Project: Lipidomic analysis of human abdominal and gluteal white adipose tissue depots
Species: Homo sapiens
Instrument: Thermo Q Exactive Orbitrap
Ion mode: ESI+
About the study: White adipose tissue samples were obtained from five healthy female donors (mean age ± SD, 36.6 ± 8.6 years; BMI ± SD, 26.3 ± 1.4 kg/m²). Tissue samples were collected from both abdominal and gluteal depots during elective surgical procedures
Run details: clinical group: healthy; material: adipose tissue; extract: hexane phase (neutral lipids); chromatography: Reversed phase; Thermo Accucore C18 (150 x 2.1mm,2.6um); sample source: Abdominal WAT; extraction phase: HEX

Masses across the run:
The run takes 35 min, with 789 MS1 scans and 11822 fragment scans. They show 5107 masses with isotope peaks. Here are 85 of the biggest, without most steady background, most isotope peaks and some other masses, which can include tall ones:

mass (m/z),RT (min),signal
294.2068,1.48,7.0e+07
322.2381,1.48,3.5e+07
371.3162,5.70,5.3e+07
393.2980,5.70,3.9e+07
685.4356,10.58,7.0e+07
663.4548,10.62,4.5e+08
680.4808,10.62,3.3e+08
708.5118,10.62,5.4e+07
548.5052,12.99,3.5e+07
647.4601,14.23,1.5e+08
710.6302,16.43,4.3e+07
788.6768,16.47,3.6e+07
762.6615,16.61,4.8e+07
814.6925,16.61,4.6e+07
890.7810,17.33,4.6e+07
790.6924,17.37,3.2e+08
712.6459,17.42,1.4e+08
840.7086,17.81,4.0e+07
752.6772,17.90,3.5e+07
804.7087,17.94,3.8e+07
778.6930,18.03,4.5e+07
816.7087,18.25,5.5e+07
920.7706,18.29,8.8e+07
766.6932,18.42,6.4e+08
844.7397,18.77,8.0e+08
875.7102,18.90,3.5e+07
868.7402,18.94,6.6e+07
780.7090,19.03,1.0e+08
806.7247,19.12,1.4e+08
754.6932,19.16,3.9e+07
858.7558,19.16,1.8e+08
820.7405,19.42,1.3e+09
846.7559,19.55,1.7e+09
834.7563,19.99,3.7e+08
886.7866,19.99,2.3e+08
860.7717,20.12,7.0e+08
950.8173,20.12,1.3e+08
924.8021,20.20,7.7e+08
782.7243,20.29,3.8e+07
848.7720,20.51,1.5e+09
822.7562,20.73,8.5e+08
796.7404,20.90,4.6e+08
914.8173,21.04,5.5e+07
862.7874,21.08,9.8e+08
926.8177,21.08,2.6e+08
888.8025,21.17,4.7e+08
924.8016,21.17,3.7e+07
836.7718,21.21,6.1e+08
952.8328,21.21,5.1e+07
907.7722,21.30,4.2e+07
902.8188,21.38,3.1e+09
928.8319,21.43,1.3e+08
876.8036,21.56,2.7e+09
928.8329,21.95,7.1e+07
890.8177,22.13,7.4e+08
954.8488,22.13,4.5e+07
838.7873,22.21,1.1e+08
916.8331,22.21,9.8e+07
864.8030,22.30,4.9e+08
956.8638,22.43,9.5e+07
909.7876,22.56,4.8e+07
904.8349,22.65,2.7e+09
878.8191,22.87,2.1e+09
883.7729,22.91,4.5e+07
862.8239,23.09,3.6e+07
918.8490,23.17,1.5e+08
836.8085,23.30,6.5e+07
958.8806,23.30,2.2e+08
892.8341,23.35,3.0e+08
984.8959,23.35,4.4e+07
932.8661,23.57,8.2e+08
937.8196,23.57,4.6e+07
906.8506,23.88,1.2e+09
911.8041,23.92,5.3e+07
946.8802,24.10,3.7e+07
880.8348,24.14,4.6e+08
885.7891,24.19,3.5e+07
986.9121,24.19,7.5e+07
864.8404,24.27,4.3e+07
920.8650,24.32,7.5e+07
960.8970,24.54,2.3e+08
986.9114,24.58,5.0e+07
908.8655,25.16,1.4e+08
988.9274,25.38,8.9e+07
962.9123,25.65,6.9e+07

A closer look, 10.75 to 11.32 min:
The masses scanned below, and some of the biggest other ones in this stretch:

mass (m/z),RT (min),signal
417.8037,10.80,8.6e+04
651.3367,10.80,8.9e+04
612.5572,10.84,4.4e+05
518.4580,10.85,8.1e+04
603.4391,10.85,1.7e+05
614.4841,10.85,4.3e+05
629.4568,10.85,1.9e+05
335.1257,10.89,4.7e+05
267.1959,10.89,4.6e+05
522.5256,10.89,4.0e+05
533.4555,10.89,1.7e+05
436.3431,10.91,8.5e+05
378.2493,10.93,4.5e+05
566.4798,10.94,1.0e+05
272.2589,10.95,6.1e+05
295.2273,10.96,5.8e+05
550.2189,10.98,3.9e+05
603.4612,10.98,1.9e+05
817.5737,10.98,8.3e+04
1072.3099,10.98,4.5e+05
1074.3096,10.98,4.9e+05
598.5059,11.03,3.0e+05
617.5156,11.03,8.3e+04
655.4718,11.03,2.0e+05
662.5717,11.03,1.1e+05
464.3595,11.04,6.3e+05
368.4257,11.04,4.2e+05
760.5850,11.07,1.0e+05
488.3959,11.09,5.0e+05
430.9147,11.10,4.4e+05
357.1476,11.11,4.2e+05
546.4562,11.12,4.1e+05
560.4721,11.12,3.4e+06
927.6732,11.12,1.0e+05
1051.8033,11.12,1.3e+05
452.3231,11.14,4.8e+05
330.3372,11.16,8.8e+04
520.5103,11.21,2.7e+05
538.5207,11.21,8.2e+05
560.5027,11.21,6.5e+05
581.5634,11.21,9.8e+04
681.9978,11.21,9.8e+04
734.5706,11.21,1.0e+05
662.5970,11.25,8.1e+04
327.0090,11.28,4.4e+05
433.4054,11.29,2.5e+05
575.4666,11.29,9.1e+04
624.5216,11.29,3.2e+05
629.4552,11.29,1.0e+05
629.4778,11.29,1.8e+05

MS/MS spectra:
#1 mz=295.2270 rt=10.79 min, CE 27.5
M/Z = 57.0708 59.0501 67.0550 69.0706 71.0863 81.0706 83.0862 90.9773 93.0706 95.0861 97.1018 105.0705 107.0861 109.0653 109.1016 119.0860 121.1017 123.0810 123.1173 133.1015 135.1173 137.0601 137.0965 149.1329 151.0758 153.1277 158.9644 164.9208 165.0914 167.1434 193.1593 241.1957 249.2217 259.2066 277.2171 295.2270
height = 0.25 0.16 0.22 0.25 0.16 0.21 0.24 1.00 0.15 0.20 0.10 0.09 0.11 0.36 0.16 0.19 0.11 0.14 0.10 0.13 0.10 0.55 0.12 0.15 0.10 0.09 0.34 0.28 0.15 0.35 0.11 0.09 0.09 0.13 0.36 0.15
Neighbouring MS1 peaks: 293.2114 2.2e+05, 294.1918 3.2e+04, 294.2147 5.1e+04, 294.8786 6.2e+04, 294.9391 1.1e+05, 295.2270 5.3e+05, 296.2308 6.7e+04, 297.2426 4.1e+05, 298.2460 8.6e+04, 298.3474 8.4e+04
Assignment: Composition C18H31O3+; not identified further.
Peak assignments: m/z 295.2270 precursor; m/z 277.2171 C18H29O2+ (loss of H2O); m/z 259.2066 C18H27O+ (loss of 2 H2O); m/z 249.2217 C17H29O+ (loss of CH2O2); m/z 241.1957 C18H25+ (loss of 3 H2O); m/z 193.1593 C13H21O+; m/z 167.1434 C11H19O+; m/z 165.0914 C10H13O2+; m/z 153.1277 C10H17O+; m/z 151.0758 C9H11O2+; m/z 137.0965 C9H13O+; m/z 137.0601 C8H9O2+; m/z 133.1015 C10H13+; m/z 123.0810 C8H11O+; m/z 119.0860 C9H11+; m/z 109.1016 C8H13+; m/z 109.0653 C7H9O+; m/z 107.0861 C8H11+; m/z 105.0705 C8H9+; m/z 97.1018 C7H13+; m/z 95.0861 C7H11+; m/z 93.0706 C7H9+; m/z 83.0862 C6H11+; m/z 81.0706 C6H9+; m/z 71.0863 C5H11+; m/z 69.0706 C5H9+; m/z 67.0550 C5H7+; m/z 59.0501 C3H7O+; m/z 57.0708 C4H9+

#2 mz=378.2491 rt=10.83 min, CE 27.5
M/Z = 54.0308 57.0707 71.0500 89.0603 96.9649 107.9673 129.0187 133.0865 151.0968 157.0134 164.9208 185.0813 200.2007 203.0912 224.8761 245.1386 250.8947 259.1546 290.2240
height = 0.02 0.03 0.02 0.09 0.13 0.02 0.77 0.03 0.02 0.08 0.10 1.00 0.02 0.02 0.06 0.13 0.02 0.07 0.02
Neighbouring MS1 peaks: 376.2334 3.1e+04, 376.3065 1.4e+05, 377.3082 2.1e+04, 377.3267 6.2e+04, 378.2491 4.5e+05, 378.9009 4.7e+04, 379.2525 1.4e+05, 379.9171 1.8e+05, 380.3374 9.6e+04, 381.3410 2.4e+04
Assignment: [M+NH4]+ of C18H32O7, probably Tributyl citrate, CCCCOC(=O)CC(O)(CC(=O)OCCCC)C(=O)OCCCC. Likely class: Carboxylic acids and derivatives.
Peak assignments: m/z 259.1546 C13H23O5+; m/z 245.1386 C12H21O5+ (piece *C(O)(CC(=O)OCCCC)C(=O)OCCCC); m/z 185.0813 C9H13O4+; m/z 157.0134 C6H5O5+; m/z 129.0187 C5H5O4+; m/z 89.0603 C4H9O2+
Possible structures for C18H32O7 [M+NH4]+ (probability): 0.72 Tributyl citrate, CCCCOC(=O)CC(O)(CC(=O)OCCCC)C(=O)OCCCC; 0.05 tris(2-methylpropyl) 2-hydroxypropane-1,2,3-tricarboxylate, CC(C)COC(=O)CC(O)(CC(=O)OCC(C)C)C(=O)OCC(C)C; 0.03 dibutyl 2-(1-butylperoxyethenyl)-2-hydroxybutanedioate, C=C(OOCCCC)C(O)(CC(=O)OCCCC)C(=O)OCCCC; 0.20 none of these

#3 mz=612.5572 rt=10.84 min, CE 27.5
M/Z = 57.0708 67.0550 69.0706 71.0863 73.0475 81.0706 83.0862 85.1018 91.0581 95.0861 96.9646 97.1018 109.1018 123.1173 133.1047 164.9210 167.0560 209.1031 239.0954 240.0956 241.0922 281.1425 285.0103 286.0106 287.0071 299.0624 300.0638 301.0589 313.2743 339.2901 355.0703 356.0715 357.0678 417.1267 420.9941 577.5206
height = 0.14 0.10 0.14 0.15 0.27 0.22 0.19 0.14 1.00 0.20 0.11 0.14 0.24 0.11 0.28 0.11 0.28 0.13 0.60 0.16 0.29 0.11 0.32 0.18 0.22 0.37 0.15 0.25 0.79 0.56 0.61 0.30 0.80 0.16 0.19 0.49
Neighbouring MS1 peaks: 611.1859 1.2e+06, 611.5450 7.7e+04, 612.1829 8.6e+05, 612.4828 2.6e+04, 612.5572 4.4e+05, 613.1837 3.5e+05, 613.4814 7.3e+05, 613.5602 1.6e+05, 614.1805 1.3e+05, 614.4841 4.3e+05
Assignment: Composition C37H74NO5+; not identified further. Some main peaks are unassigned, so the spectrum may be mixed. The spectrum may be mixed.

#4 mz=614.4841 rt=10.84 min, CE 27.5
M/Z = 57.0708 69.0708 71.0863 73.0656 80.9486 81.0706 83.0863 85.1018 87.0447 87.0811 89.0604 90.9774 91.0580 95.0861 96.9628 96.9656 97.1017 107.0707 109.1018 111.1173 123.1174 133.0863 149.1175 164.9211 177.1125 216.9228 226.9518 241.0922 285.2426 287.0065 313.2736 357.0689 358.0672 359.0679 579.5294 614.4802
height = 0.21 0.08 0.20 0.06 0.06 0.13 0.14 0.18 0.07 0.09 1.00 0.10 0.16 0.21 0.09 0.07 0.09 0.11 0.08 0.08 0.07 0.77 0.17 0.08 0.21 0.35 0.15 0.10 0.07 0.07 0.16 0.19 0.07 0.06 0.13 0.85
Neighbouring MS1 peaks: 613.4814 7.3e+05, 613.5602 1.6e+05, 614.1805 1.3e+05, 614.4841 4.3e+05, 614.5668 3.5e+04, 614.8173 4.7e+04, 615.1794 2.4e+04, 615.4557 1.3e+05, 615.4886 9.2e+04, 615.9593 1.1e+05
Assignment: By mass alone: 133.0863 C6H13O3+, 111.1173 C8H15+, 109.1018 C8H13+, 107.0707 C4H11O3+, 97.1017 C7H13+, 95.0861 C7H11+, 89.0604 C4H9O2+, 87.0811 C5H11O+, 87.0447 C4H7O2+, 85.1018 C6H13+, 83.0863 C6H11+, 81.0706 C6H9+, 73.0656 C4H9O+, 71.0863 C5H11+, 69.0708 C5H9+. Often a marker: 133.0863 (polyethylene glycol unit), 89.0604 (polyethylene glycol unit); isomers are possible.

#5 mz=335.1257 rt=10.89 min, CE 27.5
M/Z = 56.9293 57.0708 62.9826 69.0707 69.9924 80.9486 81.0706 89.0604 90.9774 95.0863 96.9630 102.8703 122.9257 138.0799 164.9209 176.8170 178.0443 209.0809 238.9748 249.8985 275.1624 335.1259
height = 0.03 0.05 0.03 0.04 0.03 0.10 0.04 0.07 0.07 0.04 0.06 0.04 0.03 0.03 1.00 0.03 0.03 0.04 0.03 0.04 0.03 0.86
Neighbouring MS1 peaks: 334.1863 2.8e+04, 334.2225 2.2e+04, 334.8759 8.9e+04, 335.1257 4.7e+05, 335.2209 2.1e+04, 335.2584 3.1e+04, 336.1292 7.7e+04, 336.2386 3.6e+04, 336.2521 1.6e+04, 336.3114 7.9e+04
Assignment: Composition C19H20NaO4+; not identified further. Another ion of the same compound would help confirm this. Some main peaks are unassigned, so the spectrum may be mixed.

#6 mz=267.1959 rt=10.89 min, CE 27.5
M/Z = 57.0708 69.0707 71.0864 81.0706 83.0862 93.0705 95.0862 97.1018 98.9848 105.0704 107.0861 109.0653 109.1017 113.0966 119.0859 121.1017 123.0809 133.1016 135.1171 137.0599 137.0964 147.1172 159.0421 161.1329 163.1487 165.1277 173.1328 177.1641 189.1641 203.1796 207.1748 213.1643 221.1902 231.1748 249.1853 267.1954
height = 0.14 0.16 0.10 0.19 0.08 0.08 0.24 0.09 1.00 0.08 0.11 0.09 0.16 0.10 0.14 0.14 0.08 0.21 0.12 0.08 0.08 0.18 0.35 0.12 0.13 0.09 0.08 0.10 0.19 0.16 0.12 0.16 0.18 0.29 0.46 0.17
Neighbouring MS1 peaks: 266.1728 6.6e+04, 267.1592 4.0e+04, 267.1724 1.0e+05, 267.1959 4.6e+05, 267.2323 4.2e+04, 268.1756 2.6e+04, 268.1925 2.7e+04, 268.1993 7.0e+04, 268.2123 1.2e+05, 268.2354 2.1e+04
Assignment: Composition C16H27O3+; not identified further.
Peak assignments: m/z 267.1954 precursor; m/z 249.1853 C16H25O2+ (loss of H2O); m/z 231.1748 C16H23O+ (loss of 2 H2O); m/z 221.1902 C15H25O+ (loss of CH2O2); m/z 213.1643 C16H21+ (loss of 3 H2O); m/z 207.1748 C14H23O+ (loss of C2H4O2); m/z 203.1796 C15H23+ (loss of CH2O2 + H2O); m/z 189.1641 C14H21+ (loss of C2H6O3); m/z 177.1641 C13H21+ (loss of C3H6O3); m/z 173.1328 C13H17+; m/z 165.1277 C11H17O+; m/z 163.1487 C12H19+; m/z 161.1329 C12H17+; m/z 147.1172 C11H15+; m/z 137.0964 C9H13O+; m/z 137.0599 C8H9O2+; m/z 133.1016 C10H13+; m/z 123.0809 C8H11O+; m/z 119.0859 C9H11+; m/z 113.0966 C7H13O+; m/z 109.1017 C8H13+; m/z 109.0653 C7H9O+; m/z 107.0861 C8H11+; m/z 105.0704 C8H9+; m/z 97.1018 C7H13+; m/z 95.0862 C7H11+; m/z 93.0705 C7H9+; m/z 83.0862 C6H11+; m/z 81.0706 C6H9+; m/z 71.0864 C5H11+; m/z 69.0707 C5H9+; m/z 57.0708 C4H9+

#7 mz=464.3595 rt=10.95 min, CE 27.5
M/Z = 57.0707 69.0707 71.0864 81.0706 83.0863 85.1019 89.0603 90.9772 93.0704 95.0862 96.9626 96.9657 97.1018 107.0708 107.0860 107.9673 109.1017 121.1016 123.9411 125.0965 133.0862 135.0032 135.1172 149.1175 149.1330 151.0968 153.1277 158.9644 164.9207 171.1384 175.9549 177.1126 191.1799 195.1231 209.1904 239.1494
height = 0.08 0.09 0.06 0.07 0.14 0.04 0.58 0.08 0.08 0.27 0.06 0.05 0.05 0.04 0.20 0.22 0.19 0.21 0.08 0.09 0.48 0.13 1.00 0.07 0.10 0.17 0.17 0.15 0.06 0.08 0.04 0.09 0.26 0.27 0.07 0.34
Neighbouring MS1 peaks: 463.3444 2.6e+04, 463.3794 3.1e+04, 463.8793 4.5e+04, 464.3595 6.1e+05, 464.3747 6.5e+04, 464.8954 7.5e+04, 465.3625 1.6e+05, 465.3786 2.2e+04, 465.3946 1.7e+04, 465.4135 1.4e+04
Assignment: Ion formula probably C24H50NO7+. This spectrum alone may not be enough to confirm it.
Peak assignments: m/z 239.1494 C10H23O6+; m/z 209.1904 C14H25O+; m/z 195.1231 C8H19O5+; m/z 191.1799 C14H23+; m/z 171.1384 C10H19O2+; m/z 153.1277 C10H17O+; m/z 151.0968 C6H15O4+; m/z 125.0965 C8H13O+; m/z 109.1017 C8H13+; m/z 107.0860 C8H11+; m/z 107.0708 C4H11O3+; m/z 97.1018 C7H13+; m/z 95.0862 C7H11+; m/z 93.0704 C7H9+; m/z 85.1019 C6H13+; m/z 83.0863 C6H11+; m/z 81.0706 C6H9+; m/z 71.0864 C5H11+; m/z 69.0707 C5H9+; m/z 57.0707 C4H9+
Possible structures for C24H46O7 [M+NH4]+ (probability): 0.48 Tetraethylene glycol di(2-ethylhexanoate), CCCCC(CC)C(=O)OCCOCCOCCOCCOC(=O)C(CC)CCCC; 0.03 2-[2-[2-(2-octanoyloxyethoxy)ethoxy]ethoxy]ethyl octanoate, CCCCCCCC(=O)OCCOCCOCCOCCOC(=O)CCCCCCC; 0.49 none of these

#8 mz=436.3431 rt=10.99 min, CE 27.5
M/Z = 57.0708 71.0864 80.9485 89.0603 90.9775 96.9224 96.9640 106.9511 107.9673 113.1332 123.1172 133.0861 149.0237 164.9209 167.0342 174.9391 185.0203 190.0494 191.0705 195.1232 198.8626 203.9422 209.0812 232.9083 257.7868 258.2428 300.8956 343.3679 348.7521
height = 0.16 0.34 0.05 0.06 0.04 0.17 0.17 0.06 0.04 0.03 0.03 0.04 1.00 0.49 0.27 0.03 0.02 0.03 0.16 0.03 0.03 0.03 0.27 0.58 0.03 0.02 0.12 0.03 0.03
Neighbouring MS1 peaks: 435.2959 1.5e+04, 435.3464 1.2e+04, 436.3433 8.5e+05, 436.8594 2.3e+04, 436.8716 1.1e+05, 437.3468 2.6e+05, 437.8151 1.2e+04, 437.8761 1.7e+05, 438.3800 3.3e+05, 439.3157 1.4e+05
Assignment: Tentatively Diisononyl phthalate, CC(C)CCCCCCOC(=O)c1ccccc1C(=O)OCCCCCCC(C)C or a related isomer (C26H42O4, [M+NH4]+). Likely class: Benzene and substituted derivatives.
Peak assignments: m/z 209.0812 C11H13O4+; m/z 191.0705 C11H11O3+; m/z 167.0342 C8H7O4+; m/z 149.0237 C8H5O3+; m/z 71.0864 C5H11+; m/z 57.0708 C4H9+
Possible structures for C26H42O4 [M+NH4]+ (probability): 0.27 Diisononyl phthalate, CC(C)CCCCCCOC(=O)c1ccccc1C(=O)OCCCCCCC(C)C; 0.03 3-O-pentadecyl 1-O-propyl benzene-1,3-dicarboxylate, CCCCCCCCCCCCCCCOC(=O)c1cccc(C(=O)OCCC)c1; 0.03 Dinonyl phthalate, CCCCCCCCCOC(=O)c1ccccc1C(=O)OCCCCCCCCC; 0.03 Octyl decyl phthalate, CCCCCCCCCCOC(=O)c1ccccc1C(=O)OCCCCCCCC; 0.64 none of these

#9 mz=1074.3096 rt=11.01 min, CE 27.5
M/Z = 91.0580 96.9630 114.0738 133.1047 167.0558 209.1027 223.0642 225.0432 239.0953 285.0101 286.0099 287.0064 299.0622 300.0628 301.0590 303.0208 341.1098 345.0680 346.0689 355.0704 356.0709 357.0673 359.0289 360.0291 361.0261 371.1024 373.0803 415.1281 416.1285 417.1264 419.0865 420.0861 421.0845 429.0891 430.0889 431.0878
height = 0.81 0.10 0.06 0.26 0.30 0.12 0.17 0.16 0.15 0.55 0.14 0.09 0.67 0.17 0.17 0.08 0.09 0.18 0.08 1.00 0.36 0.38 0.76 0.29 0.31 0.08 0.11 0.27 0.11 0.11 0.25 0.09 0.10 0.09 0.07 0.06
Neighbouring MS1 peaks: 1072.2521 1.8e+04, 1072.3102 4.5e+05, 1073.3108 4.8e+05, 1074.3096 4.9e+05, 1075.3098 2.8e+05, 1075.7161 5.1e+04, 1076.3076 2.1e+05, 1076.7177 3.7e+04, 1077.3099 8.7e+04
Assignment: Likely siloxane background ion.

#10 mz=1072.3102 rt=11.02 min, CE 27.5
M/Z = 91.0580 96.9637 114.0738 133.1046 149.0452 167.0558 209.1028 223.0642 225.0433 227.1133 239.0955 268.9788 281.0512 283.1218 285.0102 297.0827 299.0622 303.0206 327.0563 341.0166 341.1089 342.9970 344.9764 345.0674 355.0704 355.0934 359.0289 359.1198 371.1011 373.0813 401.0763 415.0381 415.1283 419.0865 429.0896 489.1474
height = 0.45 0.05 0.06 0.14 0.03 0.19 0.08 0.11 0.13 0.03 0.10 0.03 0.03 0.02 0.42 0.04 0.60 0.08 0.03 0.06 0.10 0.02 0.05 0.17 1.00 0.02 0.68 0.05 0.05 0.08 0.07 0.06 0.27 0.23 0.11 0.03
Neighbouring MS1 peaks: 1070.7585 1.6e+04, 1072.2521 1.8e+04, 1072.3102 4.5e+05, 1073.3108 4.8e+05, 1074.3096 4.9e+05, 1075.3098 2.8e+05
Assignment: Likely siloxane background ion.

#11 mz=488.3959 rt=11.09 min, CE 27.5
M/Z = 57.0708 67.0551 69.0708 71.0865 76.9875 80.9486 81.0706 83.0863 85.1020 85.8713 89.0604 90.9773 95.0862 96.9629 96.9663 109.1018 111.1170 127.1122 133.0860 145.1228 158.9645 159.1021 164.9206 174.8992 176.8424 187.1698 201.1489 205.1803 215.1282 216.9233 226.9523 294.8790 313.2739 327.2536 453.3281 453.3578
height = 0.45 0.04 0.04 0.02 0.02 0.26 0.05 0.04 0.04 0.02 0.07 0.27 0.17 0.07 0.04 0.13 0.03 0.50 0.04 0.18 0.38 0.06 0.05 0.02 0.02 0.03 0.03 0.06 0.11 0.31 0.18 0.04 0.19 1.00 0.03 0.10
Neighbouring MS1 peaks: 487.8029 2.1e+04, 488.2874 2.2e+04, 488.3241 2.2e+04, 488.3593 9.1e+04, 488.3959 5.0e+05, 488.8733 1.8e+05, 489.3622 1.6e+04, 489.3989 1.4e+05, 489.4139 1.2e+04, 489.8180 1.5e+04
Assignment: Ion formula probably C27H54NO6+.
Peak assignments: m/z 327.2536 C19H35O4+; m/z 215.1282 C11H19O4+; m/z 205.1803 C11H25O3+; m/z 159.1021 C8H15O3+; m/z 145.1228 C8H17O2+; m/z 127.1122 C8H15O+; m/z 109.1018 C8H13+; m/z 95.0862 C7H11+; m/z 83.0863 C6H11+; m/z 81.0706 C6H9+; m/z 57.0708 C4H9+

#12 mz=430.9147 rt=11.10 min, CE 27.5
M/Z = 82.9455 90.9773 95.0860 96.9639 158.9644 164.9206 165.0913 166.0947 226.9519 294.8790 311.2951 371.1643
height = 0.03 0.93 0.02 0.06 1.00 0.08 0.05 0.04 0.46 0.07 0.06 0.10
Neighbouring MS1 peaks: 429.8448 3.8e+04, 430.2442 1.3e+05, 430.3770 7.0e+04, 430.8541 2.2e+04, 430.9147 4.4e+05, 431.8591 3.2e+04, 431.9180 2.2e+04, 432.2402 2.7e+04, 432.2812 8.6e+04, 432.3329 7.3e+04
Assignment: Likely salt cluster ion.

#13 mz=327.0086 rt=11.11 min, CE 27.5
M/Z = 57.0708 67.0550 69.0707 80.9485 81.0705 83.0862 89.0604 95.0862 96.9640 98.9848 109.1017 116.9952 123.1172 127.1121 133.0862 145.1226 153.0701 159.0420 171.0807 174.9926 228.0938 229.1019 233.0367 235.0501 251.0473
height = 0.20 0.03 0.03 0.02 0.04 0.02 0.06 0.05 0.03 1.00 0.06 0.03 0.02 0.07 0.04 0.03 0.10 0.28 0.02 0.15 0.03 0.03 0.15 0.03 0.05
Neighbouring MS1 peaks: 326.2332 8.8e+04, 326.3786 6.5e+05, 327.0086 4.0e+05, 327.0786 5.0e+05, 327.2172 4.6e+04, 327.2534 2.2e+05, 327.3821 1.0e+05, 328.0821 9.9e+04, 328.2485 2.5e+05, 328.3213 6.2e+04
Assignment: Ion formula probably C9H19Cl3O4P+. The spectrum may be mixed.

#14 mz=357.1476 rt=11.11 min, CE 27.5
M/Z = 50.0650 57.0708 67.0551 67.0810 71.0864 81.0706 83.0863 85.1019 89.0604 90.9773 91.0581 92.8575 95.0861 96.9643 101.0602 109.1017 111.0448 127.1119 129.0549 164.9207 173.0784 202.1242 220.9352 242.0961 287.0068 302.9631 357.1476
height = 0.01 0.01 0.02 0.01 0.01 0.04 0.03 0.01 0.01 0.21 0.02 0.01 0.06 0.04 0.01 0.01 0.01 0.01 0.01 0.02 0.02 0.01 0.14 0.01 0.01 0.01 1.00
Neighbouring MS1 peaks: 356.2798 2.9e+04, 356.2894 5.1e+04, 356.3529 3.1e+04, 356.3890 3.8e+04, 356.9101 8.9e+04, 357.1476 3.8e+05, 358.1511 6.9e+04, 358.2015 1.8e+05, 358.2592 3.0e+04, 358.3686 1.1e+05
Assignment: By mass alone: 129.0549 C6H9O3+, 127.1119 C8H15O+, 111.0448 C6H7O2+, 109.1017 C8H13+, 101.0602 C5H9O2+, 95.0861 C7H11+, 89.0604 C4H9O2+, 85.1019 C6H13+, 83.0863 C6H11+, 81.0706 C6H9+, 71.0864 C5H11+, 67.0551 C5H7+.

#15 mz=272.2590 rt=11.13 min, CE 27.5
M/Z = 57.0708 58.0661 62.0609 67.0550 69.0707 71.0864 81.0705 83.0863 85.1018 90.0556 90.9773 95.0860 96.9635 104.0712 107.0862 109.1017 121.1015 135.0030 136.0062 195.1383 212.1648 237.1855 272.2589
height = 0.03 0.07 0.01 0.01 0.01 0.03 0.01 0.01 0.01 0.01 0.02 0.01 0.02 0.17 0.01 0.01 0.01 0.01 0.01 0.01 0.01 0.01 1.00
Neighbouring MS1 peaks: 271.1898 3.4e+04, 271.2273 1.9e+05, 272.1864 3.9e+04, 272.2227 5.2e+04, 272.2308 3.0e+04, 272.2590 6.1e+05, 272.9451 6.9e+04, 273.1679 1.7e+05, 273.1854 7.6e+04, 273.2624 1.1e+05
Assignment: Tentatively 2-(Dodecyldimethylammonio)acetate, CCCCCCCCCCCC[N+](C)(C)CC(=O)[O-] or a related isomer (C16H33NO2, [M+H]+). Likely class: Carboxylic acids and derivatives.
Peak assignments: m/z 272.2589 precursor; m/z 104.0712 C4H10NO2+; m/z 95.0860 C7H11+; m/z 90.0556 C3H8NO2+; m/z 85.1018 C6H13+; m/z 81.0705 C6H9+; m/z 71.0864 C5H11+; m/z 58.0661 C3H8N+; m/z 57.0708 C4H9+

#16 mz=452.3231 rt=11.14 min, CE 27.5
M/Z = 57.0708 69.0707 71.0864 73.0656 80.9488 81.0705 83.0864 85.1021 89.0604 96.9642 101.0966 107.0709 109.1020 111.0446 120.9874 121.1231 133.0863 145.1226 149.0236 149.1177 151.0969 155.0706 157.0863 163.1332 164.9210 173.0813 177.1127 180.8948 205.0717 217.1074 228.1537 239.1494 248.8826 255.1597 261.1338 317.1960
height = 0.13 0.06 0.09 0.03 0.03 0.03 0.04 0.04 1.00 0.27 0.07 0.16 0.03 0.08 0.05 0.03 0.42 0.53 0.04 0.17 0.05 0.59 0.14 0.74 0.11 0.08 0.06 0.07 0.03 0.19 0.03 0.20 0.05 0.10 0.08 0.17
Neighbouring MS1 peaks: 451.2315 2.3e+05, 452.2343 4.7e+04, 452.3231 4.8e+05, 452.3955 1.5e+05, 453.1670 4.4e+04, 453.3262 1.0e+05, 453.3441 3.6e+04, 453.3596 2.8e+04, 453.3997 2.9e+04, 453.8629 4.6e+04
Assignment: [M+NH4]+ of C22H42O8, probably Bis[2-(2-butoxyethoxy)ethyl] hexandioate, CCCCOCCOCCOC(=O)CCCCC(=O)OCCOCCOCCCC.
Peak assignments: m/z 239.1494 C10H23O6+; m/z 217.1074 C10H17O5+; m/z 177.1127 C8H17O4+; m/z 173.0813 C8H13O4+; m/z 163.1332 C8H19O3+ (piece *OCCOCCOCCCC); m/z 157.0863 C8H13O3+; m/z 155.0706 C8H11O3+; m/z 151.0969 C6H15O4+; m/z 145.1226 C8H17O2+ (piece *CCOCCOCCCC); m/z 133.0863 C6H13O3+; m/z 111.0446 C6H7O2+; m/z 107.0709 C4H11O3+; m/z 101.0966 C6H13O+ (piece *CCOCCCC); m/z 89.0604 C4H9O2+; m/z 71.0864 C5H11+; m/z 69.0707 C5H9+; m/z 57.0708 C4H9+ (piece *CCCC)
Possible structures for C22H42O8 [M+NH4]+ (probability): 0.72 Bis[2-(2-butoxyethoxy)ethyl] hexandioate, CCCCOCCOCCOC(=O)CCCCC(=O)OCCOCCOCCCC; 0.28 none of these

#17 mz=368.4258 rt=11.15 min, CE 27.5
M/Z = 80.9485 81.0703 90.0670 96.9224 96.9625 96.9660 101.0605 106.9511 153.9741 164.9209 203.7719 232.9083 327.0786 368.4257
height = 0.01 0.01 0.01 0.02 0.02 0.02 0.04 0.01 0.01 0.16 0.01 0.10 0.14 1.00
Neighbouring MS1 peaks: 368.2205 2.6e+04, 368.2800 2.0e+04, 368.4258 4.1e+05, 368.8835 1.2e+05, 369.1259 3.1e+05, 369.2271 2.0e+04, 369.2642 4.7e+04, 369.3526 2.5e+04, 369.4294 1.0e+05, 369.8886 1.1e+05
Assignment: Ion formula probably C25H54N+.

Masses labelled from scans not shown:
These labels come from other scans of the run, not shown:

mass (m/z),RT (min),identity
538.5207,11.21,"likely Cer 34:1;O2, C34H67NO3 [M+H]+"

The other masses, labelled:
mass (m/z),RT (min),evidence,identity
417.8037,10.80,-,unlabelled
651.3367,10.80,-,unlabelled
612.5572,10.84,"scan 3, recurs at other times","probably C37H74NO5+ (the spectrum may be mixed) (perhaps background, or a peak's tail)"
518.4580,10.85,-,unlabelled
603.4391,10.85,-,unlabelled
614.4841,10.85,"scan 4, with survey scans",probably an isotope peak of 613.4816
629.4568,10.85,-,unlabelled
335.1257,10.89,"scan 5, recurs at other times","probably C19H20NaO4+ (the spectrum may be mixed) (perhaps background, or a peak's tail)"
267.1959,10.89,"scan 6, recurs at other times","C16H27O3+ (perhaps background, or a peak's tail)"
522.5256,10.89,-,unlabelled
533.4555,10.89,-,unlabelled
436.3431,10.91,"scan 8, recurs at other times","tentatively Diisononyl phthalate or an isomer, C26H42O4 [M+NH4]+, usually a lab contaminant (perhaps background, or a peak's tail)"
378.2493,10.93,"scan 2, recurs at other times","likely Tributyl citrate, C18H32O7 [M+NH4]+, usually a lab contaminant (perhaps background, or a peak's tail)"
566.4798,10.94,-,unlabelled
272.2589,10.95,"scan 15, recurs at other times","tentatively 2-(Dodecyldimethylammonio)acetate or an isomer, C16H33NO2 [M+H]+, usually a lab contaminant (perhaps background, or a peak's tail)"
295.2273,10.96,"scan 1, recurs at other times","C18H31O3+ (perhaps background, or a peak's tail)"
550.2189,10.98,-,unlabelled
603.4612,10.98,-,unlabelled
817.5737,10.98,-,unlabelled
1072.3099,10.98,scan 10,probably a siloxane background ion
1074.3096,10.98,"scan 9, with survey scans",probably an isotope peak of 1072.3099
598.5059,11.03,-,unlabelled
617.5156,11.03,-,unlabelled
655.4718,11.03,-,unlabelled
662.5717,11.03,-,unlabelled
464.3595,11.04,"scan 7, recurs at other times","tentatively C24H50NO7+ (perhaps background, or a peak's tail)"
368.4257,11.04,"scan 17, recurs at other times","tentatively C25H54N+ (perhaps background, or a peak's tail)"
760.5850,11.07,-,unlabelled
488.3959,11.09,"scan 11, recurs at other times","tentatively C27H54NO6+ (perhaps background, or a peak's tail)"
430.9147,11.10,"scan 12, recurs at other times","probably a salt cluster ion (perhaps background, or a peak's tail)"
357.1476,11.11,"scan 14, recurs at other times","unlabelled (perhaps background, or a peak's tail)"
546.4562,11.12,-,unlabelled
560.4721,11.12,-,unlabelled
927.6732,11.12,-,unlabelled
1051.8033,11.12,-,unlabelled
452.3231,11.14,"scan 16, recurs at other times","likely Bis[2-(2-butoxyethoxy)ethyl] hexandioate, C22H42O8 [M+NH4]+, usually a lab contaminant (perhaps background, or a peak's tail)"
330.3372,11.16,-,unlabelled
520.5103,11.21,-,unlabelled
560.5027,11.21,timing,probably [M+Na]+ of the molecule that gives 538.5207 (likely Cer 34:1;O2)
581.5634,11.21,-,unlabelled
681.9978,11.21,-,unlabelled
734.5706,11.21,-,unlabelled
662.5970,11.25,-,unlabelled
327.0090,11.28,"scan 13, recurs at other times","tentatively C9H19Cl3O4P+ (the spectrum may be mixed) (perhaps background, or a peak's tail)"
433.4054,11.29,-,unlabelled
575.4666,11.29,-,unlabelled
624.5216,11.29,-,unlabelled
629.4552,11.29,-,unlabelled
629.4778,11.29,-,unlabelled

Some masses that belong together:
- At 11.21 min, 2 masses probably come from one molecule, likely Cer 34:1;O2 (C34H67NO3): 538.5207 [M+H]+ and 560.5027 [M+Na]+.